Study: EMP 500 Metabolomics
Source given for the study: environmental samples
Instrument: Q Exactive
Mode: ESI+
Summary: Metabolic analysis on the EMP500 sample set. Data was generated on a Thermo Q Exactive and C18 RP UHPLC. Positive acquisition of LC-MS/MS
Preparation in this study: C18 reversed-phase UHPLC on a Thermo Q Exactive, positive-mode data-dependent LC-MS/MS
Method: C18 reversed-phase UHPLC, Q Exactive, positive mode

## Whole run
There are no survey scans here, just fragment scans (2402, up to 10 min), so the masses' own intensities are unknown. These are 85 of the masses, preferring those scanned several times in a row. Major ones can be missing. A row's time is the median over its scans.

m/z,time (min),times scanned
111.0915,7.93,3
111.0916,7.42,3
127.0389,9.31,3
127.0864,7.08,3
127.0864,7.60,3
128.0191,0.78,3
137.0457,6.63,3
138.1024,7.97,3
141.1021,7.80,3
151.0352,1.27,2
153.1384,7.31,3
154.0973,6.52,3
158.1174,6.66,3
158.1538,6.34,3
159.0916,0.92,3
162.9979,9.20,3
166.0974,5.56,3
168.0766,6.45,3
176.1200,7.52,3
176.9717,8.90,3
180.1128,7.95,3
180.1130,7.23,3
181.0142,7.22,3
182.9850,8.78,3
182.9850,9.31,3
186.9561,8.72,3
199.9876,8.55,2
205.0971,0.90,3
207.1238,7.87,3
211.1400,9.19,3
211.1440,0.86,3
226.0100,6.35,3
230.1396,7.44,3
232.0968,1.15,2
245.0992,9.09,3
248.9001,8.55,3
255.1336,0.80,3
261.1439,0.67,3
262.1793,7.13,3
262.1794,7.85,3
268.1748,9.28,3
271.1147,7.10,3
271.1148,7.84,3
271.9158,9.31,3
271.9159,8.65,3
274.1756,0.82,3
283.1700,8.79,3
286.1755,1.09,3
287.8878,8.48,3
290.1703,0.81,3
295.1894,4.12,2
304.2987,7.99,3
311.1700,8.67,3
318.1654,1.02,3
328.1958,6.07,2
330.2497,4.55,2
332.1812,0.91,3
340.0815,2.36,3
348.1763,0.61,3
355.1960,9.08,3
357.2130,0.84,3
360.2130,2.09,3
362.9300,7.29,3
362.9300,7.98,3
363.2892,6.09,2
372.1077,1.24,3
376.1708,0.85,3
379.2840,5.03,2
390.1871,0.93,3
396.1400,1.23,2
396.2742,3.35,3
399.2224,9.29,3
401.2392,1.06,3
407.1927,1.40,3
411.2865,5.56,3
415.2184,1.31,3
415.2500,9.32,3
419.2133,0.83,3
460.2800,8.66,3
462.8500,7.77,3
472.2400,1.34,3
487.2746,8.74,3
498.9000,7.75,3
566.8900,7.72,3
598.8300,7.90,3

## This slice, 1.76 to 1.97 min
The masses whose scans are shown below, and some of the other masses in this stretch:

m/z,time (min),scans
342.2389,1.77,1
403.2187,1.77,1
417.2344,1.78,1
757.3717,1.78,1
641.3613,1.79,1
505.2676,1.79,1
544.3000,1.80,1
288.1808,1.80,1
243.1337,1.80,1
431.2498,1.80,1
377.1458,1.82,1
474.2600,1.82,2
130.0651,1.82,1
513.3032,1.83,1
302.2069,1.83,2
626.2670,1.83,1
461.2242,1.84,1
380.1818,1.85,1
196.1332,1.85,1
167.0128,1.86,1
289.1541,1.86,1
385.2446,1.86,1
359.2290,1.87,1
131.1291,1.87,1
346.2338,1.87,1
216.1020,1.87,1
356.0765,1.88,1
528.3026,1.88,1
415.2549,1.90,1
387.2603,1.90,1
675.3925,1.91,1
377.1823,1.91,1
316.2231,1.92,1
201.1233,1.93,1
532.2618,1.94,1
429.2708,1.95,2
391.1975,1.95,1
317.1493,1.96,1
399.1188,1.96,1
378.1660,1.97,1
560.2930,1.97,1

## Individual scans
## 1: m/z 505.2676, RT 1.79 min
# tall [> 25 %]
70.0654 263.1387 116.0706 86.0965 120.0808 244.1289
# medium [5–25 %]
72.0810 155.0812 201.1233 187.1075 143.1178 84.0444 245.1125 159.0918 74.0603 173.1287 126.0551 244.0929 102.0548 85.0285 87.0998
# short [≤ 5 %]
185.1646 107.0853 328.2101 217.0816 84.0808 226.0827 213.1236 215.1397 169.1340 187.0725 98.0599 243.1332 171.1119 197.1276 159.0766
Small ions: 173.1287 C8H17N2O2+, 159.0918 C10H11N2+, 143.1178 C7H15N2O+, 126.0551 C6H8NO2+, 120.0808 C8H10N+, 116.0706 C5H10NO2+, 102.0548 C4H8NO2+, 86.0965 C5H12N+, 85.0285 C4H5O2+, 84.0444 C4H6NO+, 74.0603 C3H8NO+, 72.0810 C4H10N+, 70.0654 C4H8N+. Commonly read as 120.0808 (phenylalanine immonium), 86.0965 (leucine or isoleucine immonium), 70.0654 (proline immonium), though other structures fit. Tentative formulas, best first: C22H41N4O7S+ 0.13. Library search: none.

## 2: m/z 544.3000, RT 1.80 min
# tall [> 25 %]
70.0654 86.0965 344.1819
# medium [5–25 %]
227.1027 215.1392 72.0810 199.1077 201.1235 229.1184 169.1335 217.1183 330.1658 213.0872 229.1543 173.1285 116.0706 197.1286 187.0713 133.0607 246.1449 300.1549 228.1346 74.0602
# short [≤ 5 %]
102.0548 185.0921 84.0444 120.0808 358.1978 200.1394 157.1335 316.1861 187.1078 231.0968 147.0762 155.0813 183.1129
Best ion formula, uncertain: C24H42N5O9+. This spectrum alone may not be enough to confirm it.
Peak assignments:
  358.1978: C16H28N3O6+
  344.1819: C15H26N3O6+
  330.1658: C14H24N3O6+
  316.1861: C14H26N3O5+
  300.1549: C13H22N3O5+
  246.1449: C10H20N3O4+
  229.1543: C11H21N2O3+
  229.1184: C10H17N2O4+
  228.1346: C10H18N3O3+
  227.1027: C10H15N2O4+
  217.1183: C9H17N2O4+
  215.1392: C10H19N2O3+
  213.0872: C9H13N2O4+
  201.1235: C9H17N2O3+
  200.1394: C9H18N3O2+
  199.1077: C9H15N2O3+
  197.1286: C10H17N2O2+
  187.0713: C7H11N2O4+
  185.0921: C8H13N2O3+
  173.1285: C8H17N2O2+
  169.1335: C9H17N2O+
  157.1335: C8H17N2O+
  133.0607: C4H9N2O3+
  120.0808: C8H10N+
  116.0706: C5H10NO2+
  102.0548: C4H8NO2+
  86.0965: C5H12N+
  84.0444: C4H6NO+
  74.0602: C3H8NO+
  72.0810: C4H10N+
  70.0654: C4H8N+

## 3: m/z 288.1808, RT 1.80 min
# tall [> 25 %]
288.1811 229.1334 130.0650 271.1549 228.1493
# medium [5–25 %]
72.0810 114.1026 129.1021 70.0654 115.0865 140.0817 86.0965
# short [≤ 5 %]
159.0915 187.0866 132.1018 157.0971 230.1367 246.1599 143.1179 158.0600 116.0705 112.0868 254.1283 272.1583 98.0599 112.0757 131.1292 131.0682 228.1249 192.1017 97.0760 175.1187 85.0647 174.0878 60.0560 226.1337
Likely formula C15H21N5O ([M+H]+, ion C15H22N5O+).
Peak assignments:
  288.1811: precursor
  271.1549: C15H19N4O+
  246.1599: C14H20N3O+
  229.1334: C14H17N2O+
  228.1493: C14H18N3+
  187.0866: C11H11N2O+
  159.0915: C10H11N2+
  158.0600: C10H8NO+
  143.1179: C7H15N2O+
  140.0817: C6H10N3O+
  130.0650: C9H8N+
  129.1021: C6H13N2O+
  115.0865: C5H11N2O+
  114.1026: C5H12N3+
  112.0868: C5H10N3+
  98.0599: C5H8NO+
  86.0965: C5H12N+
  72.0810: C4H10N+
  70.0654: C4H8N+
Chance of each structure for C15H21N5O [M+H]+:
  NC(N)=NCCCCNC(=O)Cc1c[nH]c2ccccc12 (48%)
  none of these (52%)

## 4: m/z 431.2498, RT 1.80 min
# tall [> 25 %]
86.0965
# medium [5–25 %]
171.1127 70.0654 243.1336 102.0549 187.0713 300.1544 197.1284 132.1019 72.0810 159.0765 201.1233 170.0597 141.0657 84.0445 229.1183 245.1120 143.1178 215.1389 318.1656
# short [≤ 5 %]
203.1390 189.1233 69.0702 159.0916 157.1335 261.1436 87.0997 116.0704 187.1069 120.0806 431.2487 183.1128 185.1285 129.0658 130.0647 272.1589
Likely formula C19H34N4O7 ([M+H]+, ion C19H35N4O7+).
Peak assignments:
  431.2487: precursor
  318.1656: C13H24N3O6+
  300.1544: C13H22N3O5+
  245.1120: C10H17N2O5+
  243.1336: C11H19N2O4+
  229.1183: C10H17N2O4+
  215.1389: C10H19N2O3+
  203.1390: C9H19N2O3+
  201.1233: C9H17N2O3+
  197.1284: C10H17N2O2+
  187.0713: C7H11N2O4+
  171.1127: C8H15N2O2+
  170.0597: C11H8NO+
  159.0765: C6H11N2O3+
  143.1178: C7H15N2O+
  141.0657: C6H9N2O2+
  132.1019: C6H14NO2+
  102.0549: C4H8NO2+
  86.0965: C5H12N+
  84.0445: C4H6NO+
  72.0810: C4H10N+
  70.0654: C4H8N+

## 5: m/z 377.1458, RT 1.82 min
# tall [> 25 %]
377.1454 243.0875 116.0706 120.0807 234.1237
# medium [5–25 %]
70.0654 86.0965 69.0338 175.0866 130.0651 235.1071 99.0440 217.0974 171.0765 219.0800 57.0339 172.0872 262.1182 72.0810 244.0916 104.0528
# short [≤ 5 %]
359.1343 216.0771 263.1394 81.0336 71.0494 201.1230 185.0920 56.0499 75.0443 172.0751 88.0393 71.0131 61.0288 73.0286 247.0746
Tentatively Riboflavin, Cc1cc2nc3c(=O)[nH]c(=O)nc-3n(CC(O)C(O)C(O)CO)c2cc1C (C17H20N4O6, [M+H]+). Likely class: Pteridines and derivatives.
Peak assignments:
  377.1454: precursor
  359.1343: C17H19N4O5+
  263.1394: C14H19N2O3+
  262.1182: C13H16N3O3+
  243.0875: C12H11N4O2+
  235.1071: C12H15N2O3+
  234.1237: C12H16N3O2+
  217.0974: C12H13N2O2+
  216.0771: C11H10N3O2+
  201.1230: C9H17N2O3+
  185.0920: C8H13N2O3+
  175.0866: C10H11N2O+
  172.0872: C10H10N3+
  171.0765: C7H11N2O3+
  130.0651: C9H8N+
  120.0807: C8H10N+
  116.0706: C5H10NO2+
  99.0440: C5H7O2+
  86.0965: C5H12N+
  81.0336: C5H5O+
  72.0810: C4H10N+
  71.0494: C4H7O+
  70.0654: C4H8N+
  69.0338: C4H5O+
  57.0339: C3H5O+
  56.0499: C3H6N+
Chance of each structure for C17H20N4O6 [M+H]+:
  Riboflavin, Cc1cc2nc3c(=O)[nH]c(=O)nc-3n(CC(O)C(O)C(O)CO)c2cc1C (68%)
  Cc1cc2nc(-c3nnco3)c(=O)n(CC(O)C(O)C(O)CO)c2cc1C (10%)
  Cc1cc2nc3[nH]c(=O)n(CC(O)C(O)C(O)CO)c(=O)c3nc2cc1C (8%)
  Cc1cccc2c1nc1c(=O)n(C)c(=O)nc-1n2CC(O)C(O)C(O)CO (6%)
  none of these (8%)

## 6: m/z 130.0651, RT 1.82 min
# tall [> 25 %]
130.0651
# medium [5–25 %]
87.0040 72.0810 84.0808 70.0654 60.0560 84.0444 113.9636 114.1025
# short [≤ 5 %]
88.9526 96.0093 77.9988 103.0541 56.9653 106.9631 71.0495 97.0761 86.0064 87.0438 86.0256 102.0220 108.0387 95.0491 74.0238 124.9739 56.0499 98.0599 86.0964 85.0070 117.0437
Best ion formula, uncertain: C9H8N+.

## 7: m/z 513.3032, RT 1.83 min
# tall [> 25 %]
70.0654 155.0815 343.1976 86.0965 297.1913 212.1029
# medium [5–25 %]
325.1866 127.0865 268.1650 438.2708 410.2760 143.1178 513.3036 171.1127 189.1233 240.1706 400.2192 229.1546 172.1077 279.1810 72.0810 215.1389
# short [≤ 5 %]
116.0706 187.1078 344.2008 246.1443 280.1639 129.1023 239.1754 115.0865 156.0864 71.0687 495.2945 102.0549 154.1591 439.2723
Likely formula C23H40N6O7 ([M+H]+, ion C23H41N6O7+). Likely class: Polypeptides.
Peak assignments:
  513.3036: precursor
  438.2708: C21H36N5O5+
  410.2760: C20H36N5O4+
  400.2192: C17H30N5O6+
  343.1976: C15H27N4O5+
  325.1866: C15H25N4O4+
  268.1650: C13H22N3O3+
  240.1706: C12H22N3O2+
  229.1546: C11H21N2O3+
  215.1389: C10H19N2O3+
  212.1029: C9H14N3O3+
  189.1233: C8H17N2O3+
  187.1078: C8H15N2O3+
  172.1077: C7H14N3O2+
  171.1127: C8H15N2O2+
  155.0815: C7H11N2O2+
  143.1178: C7H15N2O+
  127.0865: C6H11N2O+
  116.0706: C5H10NO2+
  86.0965: C5H12N+
  72.0810: C4H10N+
  70.0654: C4H8N+

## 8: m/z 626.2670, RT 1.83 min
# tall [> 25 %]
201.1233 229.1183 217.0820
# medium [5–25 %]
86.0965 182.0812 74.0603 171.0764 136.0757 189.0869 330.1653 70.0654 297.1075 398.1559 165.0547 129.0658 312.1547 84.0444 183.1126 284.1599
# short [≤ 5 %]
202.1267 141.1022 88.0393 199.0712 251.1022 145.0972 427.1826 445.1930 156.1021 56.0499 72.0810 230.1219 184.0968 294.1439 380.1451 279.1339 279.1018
[M+H]+ of C27H39N5O12; a weak lead is CC(C)CC(NC(=O)C(N)CC(=O)O)C(=O)NC(C(=O)NC(CC(=O)O)C(=O)NC(Cc1ccc(O)cc1)C(=O)O)C(C)O or something close to it. Likely class: Polypeptides.
Peak assignments:
  398.1559: C17H24N3O8+
  330.1653: C14H24N3O6+
  312.1547: C14H22N3O5+
  297.1075: C13H17N2O6+
  284.1599: C13H22N3O4+
  229.1183: C10H17N2O4+
  217.0820: C8H13N2O5+
  201.1233: C9H17N2O3+
  189.0869: C7H13N2O4+
  183.1126: C9H15N2O2+
  182.0812: C9H12NO3+
  171.0764: C7H11N2O3+
  165.0547: C9H9O3+
  141.1022: C7H13N2O+
  136.0757: C8H10NO+
  129.0658: C5H9N2O2+
  88.0393: C3H6NO2+
  86.0965: C5H12N+
  84.0444: C4H6NO+
  74.0603: C3H8NO+
  70.0654: C4H8N+

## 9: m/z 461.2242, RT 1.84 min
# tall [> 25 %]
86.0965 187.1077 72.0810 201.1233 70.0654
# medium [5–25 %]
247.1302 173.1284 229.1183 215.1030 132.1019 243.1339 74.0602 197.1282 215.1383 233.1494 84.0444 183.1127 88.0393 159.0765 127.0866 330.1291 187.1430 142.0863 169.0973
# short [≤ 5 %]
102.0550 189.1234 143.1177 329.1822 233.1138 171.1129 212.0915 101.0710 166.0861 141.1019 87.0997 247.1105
Likely formula C19H32N4O9 ([M+H]+, ion C19H33N4O9+). Likely class: Polypeptides.
Peak assignments:
  330.1291: C13H20N3O7+
  329.1822: C14H25N4O5+
  247.1302: C13H17N3O2+•
  243.1339: C11H19N2O4+
  233.1494: C10H21N2O4+
  233.1138: C9H17N2O5+
  229.1183: C10H17N2O4+
  215.1383: C10H19N2O3+
  215.1030: C9H15N2O4+
  212.0915: C10H14NO4+
  201.1233: C9H17N2O3+
  197.1282: C10H17N2O2+
  189.1234: C8H17N2O3+
  187.1077: C8H15N2O3+
  183.1127: C9H15N2O2+
  173.1284: C8H17N2O2+
  171.1129: C8H15N2O2+
  169.0973: C8H13N2O2+
  159.0765: C6H11N2O3+
  143.1177: C7H15N2O+
  142.0863: C7H12NO2+
  132.1019: C6H14NO2+
  127.0866: C6H11N2O+
  102.0550: C4H8NO2+
  88.0393: C3H6NO2+
  86.0965: C5H12N+
  84.0444: C4H6NO+
  74.0602: C3H8NO+
  72.0810: C4H10N+
  70.0654: C4H8N+

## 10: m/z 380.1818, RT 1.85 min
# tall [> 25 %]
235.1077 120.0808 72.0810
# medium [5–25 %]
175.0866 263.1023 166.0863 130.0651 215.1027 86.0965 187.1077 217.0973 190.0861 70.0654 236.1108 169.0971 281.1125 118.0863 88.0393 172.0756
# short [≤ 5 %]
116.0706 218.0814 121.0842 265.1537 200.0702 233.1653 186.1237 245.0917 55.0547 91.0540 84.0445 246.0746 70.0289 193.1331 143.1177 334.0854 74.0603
[M+H]+ of C18H25N3O6; a weak lead is Asp-Val-Phe, CC(C)C(NC(=O)C(N)CC(=O)O)C(=O)NC(Cc1ccccc1)C(=O)O or something close to it.
Peak assignments:
  281.1125: C13H17N2O5+
  263.1023: C13H15N2O4+
  235.1077: C12H15N2O3+
  217.0973: C12H13N2O2+
  215.1027: C9H15N2O4+
  190.0861: C11H12NO2+
  187.1077: C8H15N2O3+
  175.0866: C10H11N2O+
  172.0756: C11H10NO+
  169.0971: C8H13N2O2+
  166.0863: C9H12NO2+
  130.0651: C9H8N+
  120.0808: C8H10N+
  118.0863: C5H12NO2+
  116.0706: C5H10NO2+
  88.0393: C3H6NO2+
  86.0965: C5H12N+
  72.0810: C4H10N+
  70.0654: C4H8N+

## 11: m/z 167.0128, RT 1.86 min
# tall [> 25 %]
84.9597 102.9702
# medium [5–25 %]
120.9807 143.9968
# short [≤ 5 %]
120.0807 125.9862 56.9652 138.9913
Reads as inorganic or metal-containing ion.

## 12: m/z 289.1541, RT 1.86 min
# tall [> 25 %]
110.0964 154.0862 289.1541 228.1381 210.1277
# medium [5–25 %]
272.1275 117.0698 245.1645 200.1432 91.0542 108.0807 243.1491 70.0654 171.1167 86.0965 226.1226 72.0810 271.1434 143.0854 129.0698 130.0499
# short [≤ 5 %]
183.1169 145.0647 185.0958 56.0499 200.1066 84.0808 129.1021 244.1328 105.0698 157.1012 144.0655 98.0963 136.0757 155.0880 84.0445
The ion is C16H21N2O3+.
Peak assignments:
  289.1541: precursor
  272.1275: C16H18NO3+
  271.1434: C16H19N2O2+
  245.1645: C15H21N2O+
  244.1328: C15H18NO2+
  243.1491: C15H19N2O+
  228.1381: C15H18NO+
  226.1226: C15H16NO+
  210.1277: C15H16N+
  200.1432: C14H18N+
  200.1066: C13H14NO+
  185.0958: C13H13O+
  183.1169: C14H15+
  171.1167: C13H15+
  157.1012: C12H13+
  154.0862: C8H12NO2+
  145.0647: C10H9O+
  143.0854: C11H11+
  130.0499: C5H8NO3+
  129.1021: C6H13N2O+
  129.0698: C10H9+
  117.0698: C9H9+
  110.0964: C7H12N+
  108.0807: C7H10N+
  105.0698: C8H9+
  91.0542: C7H7+
  86.0965: C5H12N+
  84.0808: C5H10N+
  72.0810: C4H10N+
  70.0654: C4H8N+
  56.0499: C3H6N+

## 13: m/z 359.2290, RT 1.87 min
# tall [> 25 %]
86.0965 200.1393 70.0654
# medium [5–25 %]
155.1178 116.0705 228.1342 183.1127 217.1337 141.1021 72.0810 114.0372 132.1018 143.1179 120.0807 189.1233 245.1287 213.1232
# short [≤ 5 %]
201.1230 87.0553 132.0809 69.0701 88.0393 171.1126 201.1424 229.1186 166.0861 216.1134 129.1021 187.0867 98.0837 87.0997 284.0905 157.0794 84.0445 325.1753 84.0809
[M+H]+ of C16H30N4O5; a weak lead is Asn-Leu-Ile, CCC(C)C(NC(=O)C(CC(C)C)NC(=O)C(N)CC(N)=O)C(=O)O or something close to it. Likely class: Polypeptides.
Peak assignments:
  245.1287: C14H17N2O2+
  228.1342: C10H18N3O3+
  217.1337: C13H17N2O+
  213.1232: C10H17N2O3+
  201.1230: C9H17N2O3+
  200.1393: C9H18N3O2+
  189.1233: C8H17N2O3+
  183.1127: C9H15N2O2+
  155.1178: C8H15N2O+
  143.1179: C7H15N2O+
  141.1021: C7H13N2O+
  132.1018: C6H14NO2+
  120.0807: C8H10N+
  116.0705: C5H10NO2+
  87.0553: C3H7N2O+
  86.0965: C5H12N+
  72.0810: C4H10N+
  70.0654: C4H8N+

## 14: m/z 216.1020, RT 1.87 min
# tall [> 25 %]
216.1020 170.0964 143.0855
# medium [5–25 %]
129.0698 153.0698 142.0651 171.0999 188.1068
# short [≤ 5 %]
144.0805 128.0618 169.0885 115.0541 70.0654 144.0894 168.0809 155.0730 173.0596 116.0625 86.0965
Likely formula C13H13NO2 ([M+H]+, ion C13H14NO2+).
Peak assignments:
  216.1020: precursor
  188.1068: C12H14NO+
  170.0964: C12H12N+
  153.0698: C12H9+
  143.0855: C11H11+
  142.0651: C10H8N+
  129.0698: C10H9+

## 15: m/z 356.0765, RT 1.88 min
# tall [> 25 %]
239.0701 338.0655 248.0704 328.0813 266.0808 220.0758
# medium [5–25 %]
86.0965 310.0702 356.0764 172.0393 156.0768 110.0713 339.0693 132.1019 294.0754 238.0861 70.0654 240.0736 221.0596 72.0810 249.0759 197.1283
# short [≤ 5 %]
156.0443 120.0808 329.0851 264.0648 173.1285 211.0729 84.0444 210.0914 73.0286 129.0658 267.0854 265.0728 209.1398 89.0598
Mass differences fit H2O to 338.0655, CO to 328.0813. Tentative formulas, best first: C18H14NO7+ 0.86. If right, neutral C18H13NO7, [M+H]+. Under C18H14NO7+: fragment formulas: 338.0655 C18H12NO6+, 328.0813 C17H14NO6+, 310.0702 C17H12NO5+, 294.0754 C17H12NO4+, 266.0808 C16H12NO3+, 248.0704 C16H10NO2+, 239.0701 C15H11O3+, 238.0861 C15H12NO2+, 221.0596 C15H9O2+, 220.0758 C15H10NO+, 172.0393 C10H6NO2+. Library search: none.

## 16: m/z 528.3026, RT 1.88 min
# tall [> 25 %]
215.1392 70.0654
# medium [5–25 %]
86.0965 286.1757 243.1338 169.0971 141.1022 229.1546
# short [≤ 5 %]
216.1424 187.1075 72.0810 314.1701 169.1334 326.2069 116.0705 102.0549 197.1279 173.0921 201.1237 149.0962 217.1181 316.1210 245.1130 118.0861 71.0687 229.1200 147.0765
Likely formula C24H41N5O8 ([M+H]+, ion C24H42N5O8+). Likely class: Polypeptides.
Peak assignments:
  286.1757: C13H24N3O4+
  243.1338: C11H19N2O4+
  229.1546: C11H21N2O3+
  215.1392: C10H19N2O3+
  187.1075: C8H15N2O3+
  169.0971: C8H13N2O2+
  141.1022: C7H13N2O+
  86.0965: C5H12N+
  72.0810: C4H10N+
  70.0654: C4H8N+

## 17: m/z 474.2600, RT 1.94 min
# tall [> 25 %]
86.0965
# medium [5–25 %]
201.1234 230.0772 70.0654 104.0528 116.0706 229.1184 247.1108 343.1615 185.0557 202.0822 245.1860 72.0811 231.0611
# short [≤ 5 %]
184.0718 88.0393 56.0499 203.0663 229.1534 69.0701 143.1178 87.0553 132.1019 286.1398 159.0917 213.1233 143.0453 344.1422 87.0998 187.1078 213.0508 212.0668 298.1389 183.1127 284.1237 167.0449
Small ions: 116.0706 C5H10NO2+, 86.0965 C5H12N+, 72.0811 C4H10N+, 70.0654 C4H8N+. Commonly read as 70.0654 (proline immonium), though other structures fit. No confident formula. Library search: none.

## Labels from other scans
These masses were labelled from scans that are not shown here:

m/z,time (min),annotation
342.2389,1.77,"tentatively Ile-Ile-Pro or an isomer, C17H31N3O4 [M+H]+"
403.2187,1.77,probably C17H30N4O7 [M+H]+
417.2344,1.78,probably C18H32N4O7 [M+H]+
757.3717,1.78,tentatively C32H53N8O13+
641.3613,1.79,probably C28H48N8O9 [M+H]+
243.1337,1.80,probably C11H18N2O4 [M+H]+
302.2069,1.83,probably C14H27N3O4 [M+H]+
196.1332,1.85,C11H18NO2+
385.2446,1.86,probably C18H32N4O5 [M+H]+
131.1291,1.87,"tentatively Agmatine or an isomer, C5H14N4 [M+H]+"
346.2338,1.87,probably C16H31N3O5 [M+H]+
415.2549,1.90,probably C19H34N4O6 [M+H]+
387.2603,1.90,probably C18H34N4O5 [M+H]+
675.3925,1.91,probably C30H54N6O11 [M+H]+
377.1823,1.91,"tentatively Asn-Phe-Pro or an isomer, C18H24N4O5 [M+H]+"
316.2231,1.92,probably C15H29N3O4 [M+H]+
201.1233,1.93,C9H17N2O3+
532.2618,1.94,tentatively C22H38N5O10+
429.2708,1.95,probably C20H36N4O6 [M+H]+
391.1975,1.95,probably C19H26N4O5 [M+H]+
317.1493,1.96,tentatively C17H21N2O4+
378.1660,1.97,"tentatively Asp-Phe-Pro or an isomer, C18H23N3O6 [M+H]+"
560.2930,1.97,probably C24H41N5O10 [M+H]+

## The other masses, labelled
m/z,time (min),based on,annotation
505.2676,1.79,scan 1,unlabelled
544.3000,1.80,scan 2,tentatively C24H42N5O9+
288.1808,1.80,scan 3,probably C15H21N5O [M+H]+
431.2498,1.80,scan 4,probably C19H34N4O7 [M+H]+
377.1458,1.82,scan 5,"tentatively Riboflavin, C17H20N4O6 [M+H]+"
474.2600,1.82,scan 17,unlabelled
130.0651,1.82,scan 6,tentatively C9H8N+
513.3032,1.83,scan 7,probably C23H40N6O7 [M+H]+
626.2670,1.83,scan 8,"tentatively CC(C)CC(NC(=O)C(N)CC(=O)O)C(=O)NC(C(=O)NC(CC(=O)O)C(=O)NC(Cc1ccc(O)cc1)C(=O)O)C(C)O or an isomer, C27H39N5O12 [M+H]+"
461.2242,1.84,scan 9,probably C19H32N4O9 [M+H]+
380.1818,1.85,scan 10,"tentatively Asp-Val-Phe or an isomer, C18H25N3O6 [M+H]+"
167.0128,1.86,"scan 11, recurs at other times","probably an inorganic or metal-containing ion (perhaps background, or a peak's tail)"
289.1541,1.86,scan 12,C16H21N2O3+
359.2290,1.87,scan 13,"tentatively Asn-Leu-Ile or an isomer, C16H30N4O5 [M+H]+"
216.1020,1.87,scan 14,probably C13H13NO2 [M+H]+
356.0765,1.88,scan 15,unlabelled
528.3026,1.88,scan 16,probably C24H41N5O8 [M+H]+
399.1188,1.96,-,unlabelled